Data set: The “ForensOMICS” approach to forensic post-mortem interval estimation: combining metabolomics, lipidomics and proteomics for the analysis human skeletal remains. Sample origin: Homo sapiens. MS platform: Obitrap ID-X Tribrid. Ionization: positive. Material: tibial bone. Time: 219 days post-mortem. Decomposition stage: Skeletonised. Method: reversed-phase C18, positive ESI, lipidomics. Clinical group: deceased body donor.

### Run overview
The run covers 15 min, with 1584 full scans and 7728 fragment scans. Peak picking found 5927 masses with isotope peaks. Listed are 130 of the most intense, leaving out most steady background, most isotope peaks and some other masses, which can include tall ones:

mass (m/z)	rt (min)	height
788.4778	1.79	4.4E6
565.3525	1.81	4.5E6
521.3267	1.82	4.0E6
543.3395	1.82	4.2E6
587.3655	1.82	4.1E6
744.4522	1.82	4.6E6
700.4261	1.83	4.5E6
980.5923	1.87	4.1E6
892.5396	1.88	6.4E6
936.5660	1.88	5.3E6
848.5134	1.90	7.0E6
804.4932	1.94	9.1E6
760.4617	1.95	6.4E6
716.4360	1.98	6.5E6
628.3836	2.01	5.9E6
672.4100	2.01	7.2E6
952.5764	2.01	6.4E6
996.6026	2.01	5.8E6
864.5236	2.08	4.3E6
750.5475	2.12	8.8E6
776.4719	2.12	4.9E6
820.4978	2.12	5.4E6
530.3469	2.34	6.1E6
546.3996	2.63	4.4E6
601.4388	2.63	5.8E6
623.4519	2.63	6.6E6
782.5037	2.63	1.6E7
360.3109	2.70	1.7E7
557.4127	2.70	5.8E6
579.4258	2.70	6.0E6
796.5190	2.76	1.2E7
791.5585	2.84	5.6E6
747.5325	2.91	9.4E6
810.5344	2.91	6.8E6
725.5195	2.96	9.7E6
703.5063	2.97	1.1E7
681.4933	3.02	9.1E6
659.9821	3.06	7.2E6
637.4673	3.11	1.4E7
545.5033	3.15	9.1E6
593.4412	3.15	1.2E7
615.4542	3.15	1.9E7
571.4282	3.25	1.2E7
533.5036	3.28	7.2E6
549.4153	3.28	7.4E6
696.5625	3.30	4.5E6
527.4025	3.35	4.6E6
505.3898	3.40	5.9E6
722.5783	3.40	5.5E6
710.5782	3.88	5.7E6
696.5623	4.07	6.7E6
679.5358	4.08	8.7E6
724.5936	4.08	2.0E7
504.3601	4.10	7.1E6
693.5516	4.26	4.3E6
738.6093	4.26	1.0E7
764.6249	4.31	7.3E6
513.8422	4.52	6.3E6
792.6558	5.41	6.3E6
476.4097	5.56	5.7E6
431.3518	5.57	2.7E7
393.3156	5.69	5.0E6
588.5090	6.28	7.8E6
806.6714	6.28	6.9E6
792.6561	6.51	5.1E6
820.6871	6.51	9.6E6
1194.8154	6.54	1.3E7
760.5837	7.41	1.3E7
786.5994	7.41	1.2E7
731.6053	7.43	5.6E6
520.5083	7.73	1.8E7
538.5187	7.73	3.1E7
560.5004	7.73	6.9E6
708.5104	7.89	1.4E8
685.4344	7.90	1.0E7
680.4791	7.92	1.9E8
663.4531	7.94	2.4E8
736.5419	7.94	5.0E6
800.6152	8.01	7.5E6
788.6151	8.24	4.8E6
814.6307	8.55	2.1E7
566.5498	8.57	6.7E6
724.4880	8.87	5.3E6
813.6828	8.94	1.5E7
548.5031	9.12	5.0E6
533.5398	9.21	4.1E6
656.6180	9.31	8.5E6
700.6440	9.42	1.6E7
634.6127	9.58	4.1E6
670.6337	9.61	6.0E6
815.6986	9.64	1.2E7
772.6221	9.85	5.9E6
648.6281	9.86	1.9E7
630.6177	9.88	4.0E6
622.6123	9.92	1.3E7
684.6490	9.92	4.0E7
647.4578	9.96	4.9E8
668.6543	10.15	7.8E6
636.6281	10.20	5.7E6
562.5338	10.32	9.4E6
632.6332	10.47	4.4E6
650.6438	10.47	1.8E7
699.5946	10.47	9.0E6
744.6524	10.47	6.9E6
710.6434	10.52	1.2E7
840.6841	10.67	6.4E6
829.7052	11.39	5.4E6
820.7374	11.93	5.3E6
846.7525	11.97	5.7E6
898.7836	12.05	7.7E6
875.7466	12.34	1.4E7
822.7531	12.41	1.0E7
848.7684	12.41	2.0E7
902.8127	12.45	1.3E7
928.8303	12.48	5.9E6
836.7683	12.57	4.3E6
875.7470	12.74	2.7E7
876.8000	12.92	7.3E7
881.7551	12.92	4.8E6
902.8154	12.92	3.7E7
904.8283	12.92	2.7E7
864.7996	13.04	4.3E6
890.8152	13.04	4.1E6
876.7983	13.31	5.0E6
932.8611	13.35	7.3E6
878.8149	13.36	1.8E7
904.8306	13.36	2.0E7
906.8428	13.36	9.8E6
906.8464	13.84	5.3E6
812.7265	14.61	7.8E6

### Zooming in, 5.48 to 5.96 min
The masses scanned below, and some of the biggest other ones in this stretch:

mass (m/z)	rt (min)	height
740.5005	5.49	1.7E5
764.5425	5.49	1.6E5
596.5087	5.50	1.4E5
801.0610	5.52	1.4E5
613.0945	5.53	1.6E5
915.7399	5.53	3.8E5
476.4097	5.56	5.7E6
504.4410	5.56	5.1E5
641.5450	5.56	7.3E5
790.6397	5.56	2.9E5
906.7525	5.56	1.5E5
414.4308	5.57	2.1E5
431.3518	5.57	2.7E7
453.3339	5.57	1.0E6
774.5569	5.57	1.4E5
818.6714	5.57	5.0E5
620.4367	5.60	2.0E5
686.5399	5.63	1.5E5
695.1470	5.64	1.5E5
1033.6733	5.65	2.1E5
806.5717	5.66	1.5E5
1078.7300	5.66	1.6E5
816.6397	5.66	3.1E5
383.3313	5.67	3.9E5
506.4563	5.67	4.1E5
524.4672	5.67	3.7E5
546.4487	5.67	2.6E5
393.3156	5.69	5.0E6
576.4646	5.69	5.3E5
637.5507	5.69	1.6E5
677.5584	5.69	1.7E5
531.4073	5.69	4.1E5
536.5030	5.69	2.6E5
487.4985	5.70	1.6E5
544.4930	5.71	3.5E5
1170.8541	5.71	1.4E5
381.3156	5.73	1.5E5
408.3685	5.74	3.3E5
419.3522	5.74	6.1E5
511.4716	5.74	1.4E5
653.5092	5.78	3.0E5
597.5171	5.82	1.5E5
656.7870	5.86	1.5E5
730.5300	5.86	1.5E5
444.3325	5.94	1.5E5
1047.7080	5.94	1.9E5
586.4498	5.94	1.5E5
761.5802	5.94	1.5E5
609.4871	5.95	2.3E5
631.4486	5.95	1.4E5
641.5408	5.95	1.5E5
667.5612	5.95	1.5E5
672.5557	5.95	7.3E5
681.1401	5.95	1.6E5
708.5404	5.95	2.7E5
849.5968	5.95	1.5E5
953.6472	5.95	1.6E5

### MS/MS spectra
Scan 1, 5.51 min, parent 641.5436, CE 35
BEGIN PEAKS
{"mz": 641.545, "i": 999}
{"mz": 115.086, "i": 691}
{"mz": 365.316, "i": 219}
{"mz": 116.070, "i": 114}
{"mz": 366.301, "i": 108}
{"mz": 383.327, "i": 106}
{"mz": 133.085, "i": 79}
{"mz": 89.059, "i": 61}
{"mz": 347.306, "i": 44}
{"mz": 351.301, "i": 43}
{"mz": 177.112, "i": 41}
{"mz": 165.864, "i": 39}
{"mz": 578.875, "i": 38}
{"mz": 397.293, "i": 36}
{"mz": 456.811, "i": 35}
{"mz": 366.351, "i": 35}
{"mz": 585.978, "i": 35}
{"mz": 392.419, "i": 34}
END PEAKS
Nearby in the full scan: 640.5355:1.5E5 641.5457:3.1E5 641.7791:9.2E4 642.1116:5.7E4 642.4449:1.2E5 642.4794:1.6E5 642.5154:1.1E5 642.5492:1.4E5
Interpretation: Ion C37H73N2O6+, likely [M+H]+ of C37H72N2O6; structure open.
Structure candidates for C37H72N2O6 [M+H]+, most likely first: CC(C)CCCCCCCCCCCC(O)CC(=O)NC(CCCN)C(=O)OC(CCCCCCCCCC(C)C)CC(=O)O (in silico): 9%; CC(C)CCCCCCCCCCCC(CC(=O)NC(CCCN)C(=O)O)OC(=O)CC(O)CCCCCCCCCC(C)C (in silico): 9%; other: 82%
Peaks: m/z 641.545 precursor; m/z 397.293 C23H41O5+; m/z 383.327 C22H43N2O3+; m/z 366.301 C22H40NO3+; m/z 365.316 C22H41N2O2+; m/z 351.301 C21H39N2O2+; m/z 347.306 C22H39N2O+; m/z 116.070 C5H10NO2+; m/z 115.086 C5H11N2O+

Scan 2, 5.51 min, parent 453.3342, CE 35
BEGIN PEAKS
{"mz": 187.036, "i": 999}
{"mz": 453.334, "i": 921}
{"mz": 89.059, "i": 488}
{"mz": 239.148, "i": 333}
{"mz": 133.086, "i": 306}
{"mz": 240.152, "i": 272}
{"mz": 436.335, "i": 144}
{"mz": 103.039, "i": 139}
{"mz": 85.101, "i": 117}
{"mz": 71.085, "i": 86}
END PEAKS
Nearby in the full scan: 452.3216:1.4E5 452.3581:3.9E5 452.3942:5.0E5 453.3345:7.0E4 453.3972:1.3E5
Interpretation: Ion formula C28H46NaO3+; adduct and structure open. This ion alone may not settle the call.
Peaks: m/z 453.334 precursor; m/z 187.036 C9H8NaO3+; m/z 103.039 C4H7O3+; m/z 85.101 C6H13+; m/z 71.085 C5H11+

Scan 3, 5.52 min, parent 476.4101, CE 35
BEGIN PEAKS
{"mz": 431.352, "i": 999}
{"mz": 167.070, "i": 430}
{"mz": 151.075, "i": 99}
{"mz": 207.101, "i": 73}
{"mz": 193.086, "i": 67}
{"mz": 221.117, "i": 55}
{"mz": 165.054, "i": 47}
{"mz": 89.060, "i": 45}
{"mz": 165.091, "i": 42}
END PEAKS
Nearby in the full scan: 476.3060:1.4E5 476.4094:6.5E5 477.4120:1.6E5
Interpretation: Precursor loses C2H7N to 431.352. Ranked ion formulas (unconfirmed): C30H54NO3+ 0.73. If right, neutral C30H53NO3, [M+H]+. Assuming C30H54NO3+: peaks explained: 431.352 C28H47O3+, 221.117 C13H17O3+, 207.101 C12H15O3+, 193.086 C11H13O3+, 167.070 C9H11O3+, 165.091 C10H13O2+, 165.054 C9H9O3+, 151.075 C9H11O2+. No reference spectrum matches.

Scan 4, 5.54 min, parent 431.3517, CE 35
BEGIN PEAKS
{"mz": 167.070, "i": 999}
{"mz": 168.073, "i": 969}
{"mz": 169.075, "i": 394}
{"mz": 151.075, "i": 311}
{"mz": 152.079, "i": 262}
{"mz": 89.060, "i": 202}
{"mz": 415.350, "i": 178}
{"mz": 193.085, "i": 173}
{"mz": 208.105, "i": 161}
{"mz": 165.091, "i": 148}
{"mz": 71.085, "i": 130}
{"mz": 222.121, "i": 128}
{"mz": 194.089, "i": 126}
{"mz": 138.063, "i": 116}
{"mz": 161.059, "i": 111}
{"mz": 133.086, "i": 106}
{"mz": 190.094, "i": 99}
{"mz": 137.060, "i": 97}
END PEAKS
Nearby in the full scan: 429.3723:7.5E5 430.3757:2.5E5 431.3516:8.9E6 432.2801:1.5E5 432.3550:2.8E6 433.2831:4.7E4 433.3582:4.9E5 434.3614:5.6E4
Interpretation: Ion formula C28H47O3+; adduct and structure open. This scan alone may not settle the call. Much of the strong signal is not assigned to this ion.

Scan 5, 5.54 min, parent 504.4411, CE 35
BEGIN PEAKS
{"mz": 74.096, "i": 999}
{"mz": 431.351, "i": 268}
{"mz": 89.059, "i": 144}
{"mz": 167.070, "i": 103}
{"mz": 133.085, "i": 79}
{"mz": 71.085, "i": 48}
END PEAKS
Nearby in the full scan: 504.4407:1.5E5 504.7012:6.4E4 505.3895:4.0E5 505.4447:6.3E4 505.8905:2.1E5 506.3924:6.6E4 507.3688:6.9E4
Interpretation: Ranked ion formulas (unconfirmed): C32H58NO3+ 0.83. Assuming C32H58NO3+: fragment formulas: 431.351 C28H47O3+, 167.070 C9H11O3+, 74.096 C4H12N+, 71.085 C5H11+. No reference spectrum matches.

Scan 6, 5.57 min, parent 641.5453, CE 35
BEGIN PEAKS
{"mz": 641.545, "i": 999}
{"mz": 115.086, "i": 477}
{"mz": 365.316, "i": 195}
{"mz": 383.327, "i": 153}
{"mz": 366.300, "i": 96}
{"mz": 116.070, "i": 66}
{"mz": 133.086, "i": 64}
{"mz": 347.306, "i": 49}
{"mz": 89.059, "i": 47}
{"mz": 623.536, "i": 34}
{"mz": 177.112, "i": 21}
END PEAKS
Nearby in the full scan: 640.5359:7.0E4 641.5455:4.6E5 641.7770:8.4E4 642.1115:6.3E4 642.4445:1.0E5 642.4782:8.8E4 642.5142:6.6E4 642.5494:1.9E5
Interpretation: Ion C37H73N2O6+, likely [M+H]+ of C37H72N2O6; structure open. Class: Carboxylic acids and derivatives.
Structure candidates for C37H72N2O6 [M+H]+, most likely first: CC(C)CCCCCCCCCCCC(CC(=O)NC(CCCN)C(=O)O)OC(=O)CC(O)CCCCCCCCCC(C)C (in silico): 12%; CC(C)CCCCCCCCCCCC(O)CC(=O)NC(CCCN)C(=O)OC(CCCCCCCCCC(C)C)CC(=O)O (in silico): 4%; other: 84%
Peaks: m/z 641.545 precursor; m/z 623.536 C37H71N2O5+ (H2O lost); m/z 383.327 C22H43N2O3+; m/z 366.300 C22H40NO3+; m/z 365.316 C22H41N2O2+; m/z 347.306 C22H39N2O+; m/z 116.070 C5H10NO2+; m/z 115.086 C5H11N2O+

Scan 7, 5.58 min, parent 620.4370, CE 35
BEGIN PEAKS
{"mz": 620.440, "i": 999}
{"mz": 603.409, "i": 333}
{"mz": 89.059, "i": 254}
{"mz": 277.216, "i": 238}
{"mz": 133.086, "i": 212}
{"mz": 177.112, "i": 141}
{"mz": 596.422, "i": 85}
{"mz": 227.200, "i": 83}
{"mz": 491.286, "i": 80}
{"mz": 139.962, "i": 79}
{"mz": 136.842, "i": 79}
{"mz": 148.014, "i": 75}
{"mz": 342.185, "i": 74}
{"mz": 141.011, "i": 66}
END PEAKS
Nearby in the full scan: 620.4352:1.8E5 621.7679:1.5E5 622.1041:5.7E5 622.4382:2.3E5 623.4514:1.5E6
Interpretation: Precursor loses NH3 to 603.409. Low-mass fragments fit 89.059 C4H9O2+. No formula scored well. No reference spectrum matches.

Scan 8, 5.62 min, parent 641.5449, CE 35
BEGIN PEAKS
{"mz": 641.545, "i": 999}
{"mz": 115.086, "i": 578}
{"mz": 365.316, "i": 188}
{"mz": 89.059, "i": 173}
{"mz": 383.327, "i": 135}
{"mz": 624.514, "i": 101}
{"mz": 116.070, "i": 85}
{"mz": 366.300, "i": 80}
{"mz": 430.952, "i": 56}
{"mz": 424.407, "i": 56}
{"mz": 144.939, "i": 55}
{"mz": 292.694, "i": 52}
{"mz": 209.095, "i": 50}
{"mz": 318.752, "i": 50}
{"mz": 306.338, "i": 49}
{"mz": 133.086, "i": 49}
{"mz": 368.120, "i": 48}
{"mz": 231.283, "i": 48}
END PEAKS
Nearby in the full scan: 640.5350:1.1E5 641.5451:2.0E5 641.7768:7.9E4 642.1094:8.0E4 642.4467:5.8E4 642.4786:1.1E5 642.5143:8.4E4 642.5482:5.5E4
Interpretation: Ion C37H73N2O6+, likely [M+H]+ of C37H72N2O6; structure open. Class: Carboxylic acids and derivatives.
Structure candidates for C37H72N2O6 [M+H]+, most likely first: CC(C)CCCCCCCCCCCC(O)CC(=O)NC(CCCN)C(=O)OC(CCCCCCCCCC(C)C)CC(=O)O (in silico): 9%; CC(C)CCCCCCCCCCCC(CC(=O)NC(CCCN)C(=O)O)OC(=O)CC(O)CCCCCCCCCC(C)C (in silico): 9%; other: 82%
Peaks: m/z 641.545 precursor; m/z 383.327 C22H43N2O3+; m/z 366.300 C22H40NO3+; m/z 365.316 C22H41N2O2+; m/z 209.095 C15H13O+; m/z 116.070 C5H10NO2+; m/z 115.086 C5H11N2O+

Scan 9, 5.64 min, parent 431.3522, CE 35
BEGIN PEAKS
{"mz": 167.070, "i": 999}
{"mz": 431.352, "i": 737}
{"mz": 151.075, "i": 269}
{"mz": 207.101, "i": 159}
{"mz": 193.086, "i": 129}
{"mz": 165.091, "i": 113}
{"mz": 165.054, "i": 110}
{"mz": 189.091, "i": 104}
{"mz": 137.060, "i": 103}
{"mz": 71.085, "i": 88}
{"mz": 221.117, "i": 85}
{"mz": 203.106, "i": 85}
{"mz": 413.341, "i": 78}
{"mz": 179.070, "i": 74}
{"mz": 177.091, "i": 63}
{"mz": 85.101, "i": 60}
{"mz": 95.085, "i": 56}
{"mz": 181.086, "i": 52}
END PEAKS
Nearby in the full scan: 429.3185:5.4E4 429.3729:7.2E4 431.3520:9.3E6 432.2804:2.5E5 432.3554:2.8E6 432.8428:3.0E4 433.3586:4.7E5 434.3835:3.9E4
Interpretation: Ion formula C28H47O3+; adduct and structure open.
Peaks: m/z 431.352 precursor; m/z 413.341 C28H45O2+ (H2O lost); m/z 221.117 C13H17O3+; m/z 207.101 C12H15O3+; m/z 203.106 C13H15O2+; m/z 193.086 C11H13O3+; m/z 189.091 C12H13O2+; m/z 181.086 C10H13O3+; m/z 179.070 C10H11O3+; m/z 177.091 C11H13O2+; m/z 167.070 C9H11O3+; m/z 165.091 C10H13O2+; m/z 165.054 C9H9O3+; m/z 151.075 C9H11O2+; m/z 137.060 C8H9O2+; m/z 95.085 C7H11+; m/z 85.101 C6H13+; m/z 71.085 C5H11+

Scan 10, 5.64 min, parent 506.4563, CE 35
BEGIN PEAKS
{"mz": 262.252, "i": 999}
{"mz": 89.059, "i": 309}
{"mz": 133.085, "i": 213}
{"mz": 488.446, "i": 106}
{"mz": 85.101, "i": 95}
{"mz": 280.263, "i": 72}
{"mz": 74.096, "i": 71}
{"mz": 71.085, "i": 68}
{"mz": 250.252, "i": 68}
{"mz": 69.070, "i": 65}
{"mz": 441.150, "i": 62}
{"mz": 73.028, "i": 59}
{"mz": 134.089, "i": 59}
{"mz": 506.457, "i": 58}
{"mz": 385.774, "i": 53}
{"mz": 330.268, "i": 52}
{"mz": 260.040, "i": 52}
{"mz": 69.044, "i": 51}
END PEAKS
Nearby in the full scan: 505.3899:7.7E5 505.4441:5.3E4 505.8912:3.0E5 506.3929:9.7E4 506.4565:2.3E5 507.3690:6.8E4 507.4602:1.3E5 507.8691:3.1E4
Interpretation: Ion C32H60NO3+, likely [M+H]+ of C32H59NO3; structure open.
Peaks: m/z 506.457 precursor; m/z 488.446 C32H58NO2+ (H2O lost); m/z 280.263 C18H34NO+; m/z 262.252 C18H32N+; m/z 250.252 C17H32N+; m/z 85.101 C6H13+; m/z 74.096 C4H12N+; m/z 73.028 C3H5O2+; m/z 71.085 C5H11+; m/z 69.070 C5H9+

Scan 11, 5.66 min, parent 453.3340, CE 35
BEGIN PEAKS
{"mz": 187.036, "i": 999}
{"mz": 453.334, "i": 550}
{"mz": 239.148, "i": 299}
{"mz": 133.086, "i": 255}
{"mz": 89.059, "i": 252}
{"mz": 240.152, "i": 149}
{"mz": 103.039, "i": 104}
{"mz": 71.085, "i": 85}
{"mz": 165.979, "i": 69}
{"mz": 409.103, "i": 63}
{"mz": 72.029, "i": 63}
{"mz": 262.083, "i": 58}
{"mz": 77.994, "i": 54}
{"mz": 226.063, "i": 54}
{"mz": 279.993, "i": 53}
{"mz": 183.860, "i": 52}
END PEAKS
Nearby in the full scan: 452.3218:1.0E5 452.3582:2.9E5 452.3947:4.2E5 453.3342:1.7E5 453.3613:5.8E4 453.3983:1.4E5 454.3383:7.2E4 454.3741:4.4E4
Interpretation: Ion formula C28H46NaO3+; adduct and structure open. This ion alone may not settle the call.
Peaks: m/z 453.334 precursor; m/z 187.036 C9H8NaO3+; m/z 103.039 C4H7O3+; m/z 71.085 C5H11+

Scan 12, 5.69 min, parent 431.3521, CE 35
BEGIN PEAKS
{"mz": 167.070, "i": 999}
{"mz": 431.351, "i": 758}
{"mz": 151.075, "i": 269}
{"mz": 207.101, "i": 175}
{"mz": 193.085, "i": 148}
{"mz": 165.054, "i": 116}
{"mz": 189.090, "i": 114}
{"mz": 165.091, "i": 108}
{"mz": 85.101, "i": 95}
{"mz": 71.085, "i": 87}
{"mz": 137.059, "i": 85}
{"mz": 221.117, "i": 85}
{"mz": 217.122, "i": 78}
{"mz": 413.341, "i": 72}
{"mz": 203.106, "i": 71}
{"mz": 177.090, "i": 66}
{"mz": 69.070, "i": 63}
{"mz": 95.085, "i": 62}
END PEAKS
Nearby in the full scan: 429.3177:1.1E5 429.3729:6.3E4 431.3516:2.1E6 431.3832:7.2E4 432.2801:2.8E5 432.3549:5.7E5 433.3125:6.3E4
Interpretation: Ion formula C28H47O3+; adduct and structure open.
Peaks: m/z 431.351 precursor; m/z 413.341 C28H45O2+ (H2O lost); m/z 221.117 C13H17O3+; m/z 217.122 C14H17O2+; m/z 207.101 C12H15O3+; m/z 203.106 C13H15O2+; m/z 193.085 C11H13O3+; m/z 189.090 C12H13O2+; m/z 177.090 C11H13O2+; m/z 167.070 C9H11O3+; m/z 165.091 C10H13O2+; m/z 165.054 C9H9O3+; m/z 151.075 C9H11O2+; m/z 137.059 C8H9O2+; m/z 95.085 C7H11+; m/z 85.101 C6H13+; m/z 71.085 C5H11+; m/z 69.070 C5H9+

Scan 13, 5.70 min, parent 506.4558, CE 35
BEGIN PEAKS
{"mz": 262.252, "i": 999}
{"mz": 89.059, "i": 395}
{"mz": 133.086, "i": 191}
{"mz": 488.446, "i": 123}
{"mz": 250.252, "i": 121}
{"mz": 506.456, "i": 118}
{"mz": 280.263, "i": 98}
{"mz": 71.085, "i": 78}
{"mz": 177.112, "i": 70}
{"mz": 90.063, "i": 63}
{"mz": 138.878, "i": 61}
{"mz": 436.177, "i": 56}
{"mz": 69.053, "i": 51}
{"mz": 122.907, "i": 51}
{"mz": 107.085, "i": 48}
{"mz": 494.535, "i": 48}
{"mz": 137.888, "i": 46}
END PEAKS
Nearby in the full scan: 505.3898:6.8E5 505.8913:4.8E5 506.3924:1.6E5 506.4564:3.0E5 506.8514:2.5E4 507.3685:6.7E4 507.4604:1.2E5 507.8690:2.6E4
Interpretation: Ion C32H60NO3+, likely [M+H]+ of C32H59NO3; structure open.
Peaks: m/z 506.456 precursor; m/z 488.446 C32H58NO2+ (H2O lost); m/z 280.263 C18H34NO+; m/z 262.252 C18H32N+; m/z 250.252 C17H32N+; m/z 107.085 C8H11+; m/z 71.085 C5H11+

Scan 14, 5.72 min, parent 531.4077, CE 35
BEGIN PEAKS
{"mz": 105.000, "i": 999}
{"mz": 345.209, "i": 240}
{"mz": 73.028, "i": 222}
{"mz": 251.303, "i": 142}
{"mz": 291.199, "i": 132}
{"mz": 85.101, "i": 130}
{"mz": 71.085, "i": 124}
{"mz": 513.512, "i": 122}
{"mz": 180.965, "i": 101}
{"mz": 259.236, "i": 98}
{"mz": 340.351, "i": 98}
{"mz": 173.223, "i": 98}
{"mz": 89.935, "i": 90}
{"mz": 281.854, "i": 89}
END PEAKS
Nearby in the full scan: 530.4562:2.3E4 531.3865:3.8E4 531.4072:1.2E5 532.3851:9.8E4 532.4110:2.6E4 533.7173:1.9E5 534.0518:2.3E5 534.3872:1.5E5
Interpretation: Ion C30H59O5S+, likely [M+H]+ of C30H58O5S; structure open. Class: Carboxylic acids and derivatives.
Peaks: m/z 345.209 C18H33O4S+; m/z 105.000 C3H5O2S+; m/z 85.101 C6H13+; m/z 73.028 C3H5O2+; m/z 71.085 C5H11+

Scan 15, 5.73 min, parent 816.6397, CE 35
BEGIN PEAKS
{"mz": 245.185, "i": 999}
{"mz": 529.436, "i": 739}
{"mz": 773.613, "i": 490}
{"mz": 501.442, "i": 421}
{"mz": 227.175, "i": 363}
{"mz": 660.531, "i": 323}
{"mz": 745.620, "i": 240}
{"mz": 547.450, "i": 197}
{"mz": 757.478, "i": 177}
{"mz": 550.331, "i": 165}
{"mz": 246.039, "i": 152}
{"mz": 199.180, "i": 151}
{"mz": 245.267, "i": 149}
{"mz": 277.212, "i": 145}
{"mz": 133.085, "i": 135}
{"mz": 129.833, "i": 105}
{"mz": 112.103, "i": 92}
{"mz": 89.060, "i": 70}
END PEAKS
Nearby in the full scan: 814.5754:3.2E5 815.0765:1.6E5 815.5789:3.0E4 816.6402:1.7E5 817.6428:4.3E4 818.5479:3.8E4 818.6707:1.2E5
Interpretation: Low-mass fragments fit 89.060 C4H9O2+. No formula scored well. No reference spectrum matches.

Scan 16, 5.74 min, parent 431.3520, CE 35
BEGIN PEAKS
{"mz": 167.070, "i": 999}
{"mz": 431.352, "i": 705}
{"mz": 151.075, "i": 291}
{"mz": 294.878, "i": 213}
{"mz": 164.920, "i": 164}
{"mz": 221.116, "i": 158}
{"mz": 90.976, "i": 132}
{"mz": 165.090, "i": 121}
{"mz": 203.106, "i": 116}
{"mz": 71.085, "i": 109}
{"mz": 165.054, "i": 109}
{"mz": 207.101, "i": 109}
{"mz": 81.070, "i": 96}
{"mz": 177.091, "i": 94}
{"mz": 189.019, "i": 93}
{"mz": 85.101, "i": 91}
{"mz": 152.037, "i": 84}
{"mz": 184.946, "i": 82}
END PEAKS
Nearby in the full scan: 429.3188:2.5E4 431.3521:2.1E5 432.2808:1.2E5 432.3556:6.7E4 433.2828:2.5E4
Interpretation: Ion C28H47O3+, likely [M+H]+ of C28H46O3; structure open. This scan alone may not settle the call.
Structure candidates for C28H46O3 [M+H]+, most likely first: CC(=CCC1=C(O)C(C)=C(C)C(=O)C1=O)CCCC(C)CCCC(C)CCCC(C)C: 23%; CC1=C(C)C2=C(CCC(C)(CCCC(C)CCCC(C)CCCC(C)C)O2)C(=O)C1=O: 17%; 2-hexadecyl-2,7,8-trimethyl-3,4-dihydrochromene-5,6-dione, CCCCCCCCCCCCCCCCC1(C)CCC2=C(O1)C(C)=C(C)C(=O)C2=O: 3%; other: 57%
Peaks: m/z 431.352 precursor; m/z 221.116 C13H17O3+; m/z 207.101 C12H15O3+; m/z 203.106 C13H15O2+; m/z 177.091 C11H13O2+; m/z 167.070 C9H11O3+; m/z 165.090 C10H13O2+; m/z 165.054 C9H9O3+; m/z 151.075 C9H11O2+; m/z 85.101 C6H13+; m/z 81.070 C6H9+; m/z 71.085 C5H11+

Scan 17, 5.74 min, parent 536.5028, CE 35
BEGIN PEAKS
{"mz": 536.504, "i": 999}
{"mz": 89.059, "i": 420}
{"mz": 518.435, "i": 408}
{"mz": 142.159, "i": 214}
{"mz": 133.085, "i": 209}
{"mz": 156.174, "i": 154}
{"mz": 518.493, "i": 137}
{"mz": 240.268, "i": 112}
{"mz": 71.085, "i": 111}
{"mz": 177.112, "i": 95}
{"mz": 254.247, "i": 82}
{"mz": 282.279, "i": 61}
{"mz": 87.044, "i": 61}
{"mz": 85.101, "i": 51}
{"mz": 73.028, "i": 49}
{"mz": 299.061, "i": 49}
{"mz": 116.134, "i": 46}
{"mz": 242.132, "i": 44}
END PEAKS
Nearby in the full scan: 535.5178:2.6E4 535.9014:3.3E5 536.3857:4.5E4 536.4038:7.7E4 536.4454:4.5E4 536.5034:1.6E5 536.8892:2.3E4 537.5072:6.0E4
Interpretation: Best ion formula, uncertain: C34H66NO3+. This spectrum alone may not be enough to confirm it. The spectrum may be mixed.
Peaks: m/z 536.504 precursor; m/z 518.493 C34H64NO2+ (H2O lost); m/z 282.279 C18H36NO+; m/z 254.247 C16H32NO+; m/z 240.268 C16H34N+; m/z 156.174 C10H22N+; m/z 142.159 C9H20N+; m/z 87.044 C4H7O2+; m/z 85.101 C6H13+; m/z 73.028 C3H5O2+; m/z 71.085 C5H11+

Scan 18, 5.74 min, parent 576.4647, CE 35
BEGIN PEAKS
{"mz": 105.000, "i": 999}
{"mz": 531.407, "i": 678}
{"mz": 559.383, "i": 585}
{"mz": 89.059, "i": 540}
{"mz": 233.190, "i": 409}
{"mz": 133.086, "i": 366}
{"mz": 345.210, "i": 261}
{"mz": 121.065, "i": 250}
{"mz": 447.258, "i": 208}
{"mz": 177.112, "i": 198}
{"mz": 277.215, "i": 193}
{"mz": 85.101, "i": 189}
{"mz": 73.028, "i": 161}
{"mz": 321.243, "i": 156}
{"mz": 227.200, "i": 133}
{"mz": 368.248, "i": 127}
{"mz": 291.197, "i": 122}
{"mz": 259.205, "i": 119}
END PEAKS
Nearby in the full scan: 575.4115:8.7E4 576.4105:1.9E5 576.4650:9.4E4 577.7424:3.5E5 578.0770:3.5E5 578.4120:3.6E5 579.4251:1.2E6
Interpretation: Ion C32H66NO5S+, likely [M+NH4]+ of C32H62O5S; structure open. Class: Carboxylic acids and derivatives. This scan alone may not settle the call. The spectrum may be mixed.
Peaks: m/z 531.407 C30H59O5S+ (C2H7N lost); m/z 277.215 C18H29O2+; m/z 259.205 C18H27O+; m/z 233.190 C16H25O+; m/z 227.200 C14H27O2+; m/z 121.065 C8H9O+; m/z 105.000 C3H5O2S+; m/z 85.101 C6H13+; m/z 73.028 C3H5O2+

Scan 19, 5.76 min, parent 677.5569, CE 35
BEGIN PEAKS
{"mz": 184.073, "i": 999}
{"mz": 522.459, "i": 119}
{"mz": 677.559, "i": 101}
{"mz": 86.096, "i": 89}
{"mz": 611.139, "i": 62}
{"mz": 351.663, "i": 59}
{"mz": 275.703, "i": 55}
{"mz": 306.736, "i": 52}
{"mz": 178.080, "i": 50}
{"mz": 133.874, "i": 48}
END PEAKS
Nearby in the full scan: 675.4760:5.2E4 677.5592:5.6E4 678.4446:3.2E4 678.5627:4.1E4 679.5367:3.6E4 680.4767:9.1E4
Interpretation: sphingomyelin; SM 32:0;O2; C37H77N2O6P; [M+H]+.
Peaks: m/z 677.559 precursor; m/z 184.073 C5H15NO4P+; m/z 86.096 C5H12N+

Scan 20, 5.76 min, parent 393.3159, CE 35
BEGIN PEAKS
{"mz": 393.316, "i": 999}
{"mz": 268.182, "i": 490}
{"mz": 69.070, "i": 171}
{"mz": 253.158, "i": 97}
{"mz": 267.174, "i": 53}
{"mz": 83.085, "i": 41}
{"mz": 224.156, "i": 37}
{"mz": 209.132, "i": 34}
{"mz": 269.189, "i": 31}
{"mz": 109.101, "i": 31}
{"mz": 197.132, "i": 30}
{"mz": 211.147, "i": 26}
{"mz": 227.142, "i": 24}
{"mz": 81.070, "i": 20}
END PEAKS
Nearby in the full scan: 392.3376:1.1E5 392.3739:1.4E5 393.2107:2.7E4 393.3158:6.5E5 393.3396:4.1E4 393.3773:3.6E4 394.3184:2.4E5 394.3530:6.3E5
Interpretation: [M+H]+ of C28H40O; best candidate, uncertain: Ergosta-4,6,8(14),22-tetraen-3-one, CC(C)C(C)C=CC(C)C1CCC2=C3C=CC4=CC(=O)CCC4(C)C3CCC21C.
Structure candidates for C28H40O [M+H]+, most likely first: Ergosta-4,6,8(14),22-tetraen-3-one, CC(C)C(C)C=CC(C)C1CCC2=C3C=CC4=CC(=O)CCC4(C)C3CCC21C: 66%; other: 34%
Peaks: m/z 393.316 precursor; m/z 269.189 C19H25O+; m/z 268.182 C19H24O+•; m/z 267.174 C19H23O+; m/z 253.158 C18H21O+; m/z 227.142 C16H19O+; m/z 211.147 C16H19+; m/z 209.132 C16H17+; m/z 197.132 C15H17+; m/z 109.101 C8H13+; m/z 83.085 C6H11+; m/z 81.070 C6H9+; m/z 69.070 C5H9+

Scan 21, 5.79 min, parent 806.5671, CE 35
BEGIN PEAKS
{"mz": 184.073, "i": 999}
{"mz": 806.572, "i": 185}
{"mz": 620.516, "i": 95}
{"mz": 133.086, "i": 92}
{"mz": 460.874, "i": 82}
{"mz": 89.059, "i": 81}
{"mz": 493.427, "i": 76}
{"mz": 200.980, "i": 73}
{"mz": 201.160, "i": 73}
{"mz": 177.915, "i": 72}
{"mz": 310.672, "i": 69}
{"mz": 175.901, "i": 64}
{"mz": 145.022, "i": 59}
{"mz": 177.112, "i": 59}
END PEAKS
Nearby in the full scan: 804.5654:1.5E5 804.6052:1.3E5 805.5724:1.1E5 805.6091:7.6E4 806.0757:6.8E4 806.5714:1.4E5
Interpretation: Lipid: PC 38:6 (C46H80NO8P, [M+H]+).
Peaks: m/z 806.572 precursor; m/z 184.073 C5H15NO4P+

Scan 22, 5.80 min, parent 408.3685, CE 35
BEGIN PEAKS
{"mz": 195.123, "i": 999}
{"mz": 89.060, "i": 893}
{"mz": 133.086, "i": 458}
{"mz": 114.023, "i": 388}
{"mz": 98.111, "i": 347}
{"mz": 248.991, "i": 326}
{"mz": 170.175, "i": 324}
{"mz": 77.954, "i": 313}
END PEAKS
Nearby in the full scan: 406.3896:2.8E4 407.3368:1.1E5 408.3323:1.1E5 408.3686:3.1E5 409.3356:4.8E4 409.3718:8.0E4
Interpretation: Tentatively 2-[2-[2-(2-tetradecoxyethoxy)ethoxy]ethoxy]ethanol, CCCCCCCCCCCCCCOCCOCCOCCOCCO or a related isomer (C22H46O5, [M+NH4]+). This scan alone may not settle the call.
Peaks: m/z 195.123 C8H19O5+

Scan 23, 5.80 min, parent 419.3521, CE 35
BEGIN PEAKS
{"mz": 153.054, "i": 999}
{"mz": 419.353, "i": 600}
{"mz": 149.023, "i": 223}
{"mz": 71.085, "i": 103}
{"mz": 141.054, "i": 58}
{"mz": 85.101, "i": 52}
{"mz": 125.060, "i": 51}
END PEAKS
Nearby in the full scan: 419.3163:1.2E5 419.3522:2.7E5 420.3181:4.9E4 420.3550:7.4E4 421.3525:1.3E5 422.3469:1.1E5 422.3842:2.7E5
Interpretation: Ion C27H47O3+, likely [M+H]+ of C27H46O3; structure open.
Structure candidates for C27H46O3 [M+H]+, most likely first: CCCCCCCCCCCCCCCCCCCCC1=CC(=O)C=C(OC)C1=O (in silico): 8%; COc1c(O)cc(O)cc1CCC(C)CCCC(C)CCCC(C)CCC=C(C)C: 4%; other: 88%
Peaks: m/z 419.353 precursor; m/z 153.054 C8H9O3+; m/z 141.054 C7H9O3+; m/z 125.060 C7H9O2+; m/z 85.101 C6H13+; m/z 71.085 C5H11+

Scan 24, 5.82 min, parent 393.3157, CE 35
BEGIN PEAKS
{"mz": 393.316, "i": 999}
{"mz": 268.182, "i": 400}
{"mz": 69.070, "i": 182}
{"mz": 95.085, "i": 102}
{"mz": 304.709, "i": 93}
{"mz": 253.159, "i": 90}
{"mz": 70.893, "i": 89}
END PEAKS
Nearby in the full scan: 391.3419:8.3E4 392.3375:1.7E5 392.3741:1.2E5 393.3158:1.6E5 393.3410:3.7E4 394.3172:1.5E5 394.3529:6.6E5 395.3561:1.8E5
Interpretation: Low-mass fragments fit 95.085 C7H11+, 69.070 C5H9+. No formula scored well. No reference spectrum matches.

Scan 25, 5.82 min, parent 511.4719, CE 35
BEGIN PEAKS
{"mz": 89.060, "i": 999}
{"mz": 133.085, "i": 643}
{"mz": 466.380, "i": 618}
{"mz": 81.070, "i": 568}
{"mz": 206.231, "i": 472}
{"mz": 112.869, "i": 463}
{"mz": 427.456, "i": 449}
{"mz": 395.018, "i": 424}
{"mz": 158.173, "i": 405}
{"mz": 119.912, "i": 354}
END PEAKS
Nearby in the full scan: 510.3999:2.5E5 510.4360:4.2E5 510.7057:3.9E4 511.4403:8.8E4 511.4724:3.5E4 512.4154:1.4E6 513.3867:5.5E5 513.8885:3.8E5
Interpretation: Best ion formula, uncertain: C32H63O4+. This scan alone may not settle the call. Much of the strong signal is not assigned to this ion. The spectrum may be mixed.

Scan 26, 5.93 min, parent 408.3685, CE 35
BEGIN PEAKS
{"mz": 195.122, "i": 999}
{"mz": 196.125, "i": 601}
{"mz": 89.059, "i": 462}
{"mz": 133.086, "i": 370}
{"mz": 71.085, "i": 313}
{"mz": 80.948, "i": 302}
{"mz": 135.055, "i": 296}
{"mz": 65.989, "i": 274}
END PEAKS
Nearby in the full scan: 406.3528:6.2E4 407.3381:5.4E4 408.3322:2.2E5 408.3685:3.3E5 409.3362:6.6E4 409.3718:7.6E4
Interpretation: Tentatively 2-[2-[2-(2-tetradecoxyethoxy)ethoxy]ethoxy]ethanol, CCCCCCCCCCCCCCOCCOCCOCCOCCO or a related isomer (C22H46O5, [M+NH4]+). Class: Organooxygen compounds. This scan alone may not settle the call.
Peaks: m/z 195.122 C8H19O5+; m/z 71.085 C5H11+

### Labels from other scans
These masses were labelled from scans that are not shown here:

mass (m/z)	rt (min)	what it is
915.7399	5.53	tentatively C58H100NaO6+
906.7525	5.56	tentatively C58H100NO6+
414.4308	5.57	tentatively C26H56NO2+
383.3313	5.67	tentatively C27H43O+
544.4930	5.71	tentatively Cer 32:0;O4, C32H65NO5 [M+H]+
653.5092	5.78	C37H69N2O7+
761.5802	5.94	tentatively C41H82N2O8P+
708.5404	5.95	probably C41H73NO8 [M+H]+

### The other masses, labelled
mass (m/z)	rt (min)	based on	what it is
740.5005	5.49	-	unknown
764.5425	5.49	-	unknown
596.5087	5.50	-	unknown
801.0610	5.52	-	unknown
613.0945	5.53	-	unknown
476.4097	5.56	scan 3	unknown
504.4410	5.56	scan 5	unknown
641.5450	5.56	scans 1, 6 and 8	probably C37H72N2O6 [M+H]+
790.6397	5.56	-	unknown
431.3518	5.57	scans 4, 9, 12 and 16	probably C28H46O3 [M+H]+
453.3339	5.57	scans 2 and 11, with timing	probably [M+Na]+ of the molecule that gives 431.3518 (C28H46O3)
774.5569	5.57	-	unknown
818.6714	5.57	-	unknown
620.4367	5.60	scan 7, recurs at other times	unknown (perhaps background, or a peak's tail)
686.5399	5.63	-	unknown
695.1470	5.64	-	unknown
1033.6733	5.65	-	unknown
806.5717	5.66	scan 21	PC 38:6, C46H80NO8P [M+H]+
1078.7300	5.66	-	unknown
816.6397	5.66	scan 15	unknown
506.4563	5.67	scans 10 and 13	probably C32H59NO3 [M+H]+
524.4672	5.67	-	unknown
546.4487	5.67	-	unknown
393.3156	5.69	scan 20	tentatively Ergosta-4,6,8(14),22-tetraen-3-one, C28H40O [M+H]+
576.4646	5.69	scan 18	probably C32H62O5S [M+NH4]+ (the spectrum may be mixed)
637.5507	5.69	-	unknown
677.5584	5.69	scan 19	SM 32:0;O2, C37H77N2O6P [M+H]+
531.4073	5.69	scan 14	probably C30H58O5S [M+H]+
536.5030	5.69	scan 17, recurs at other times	tentatively C34H66NO3+ (the spectrum may be mixed) (perhaps background, or a peak's tail)
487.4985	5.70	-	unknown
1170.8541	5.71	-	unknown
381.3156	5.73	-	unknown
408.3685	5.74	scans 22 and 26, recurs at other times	tentatively 2-[2-[2-(2-tetradecoxyethoxy)ethoxy]ethoxy]ethanol or an isomer, C22H46O5 [M+NH4]+, usually a lab contaminant (perhaps background, or a peak's tail)
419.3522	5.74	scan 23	probably C27H46O3 [M+H]+
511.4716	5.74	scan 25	tentatively C32H63O4+ (the spectrum may be mixed)
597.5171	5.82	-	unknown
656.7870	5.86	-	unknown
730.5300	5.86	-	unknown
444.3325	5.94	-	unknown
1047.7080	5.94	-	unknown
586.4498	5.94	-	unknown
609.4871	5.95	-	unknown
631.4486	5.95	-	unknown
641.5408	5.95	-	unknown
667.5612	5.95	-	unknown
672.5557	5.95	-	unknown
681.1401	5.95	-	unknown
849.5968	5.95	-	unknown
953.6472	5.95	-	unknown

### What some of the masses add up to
- At 5.57 min, 2 masses probably come from one molecule, C28H46O3: 431.3518 [M+H]+ and 453.3339 [M+Na]+.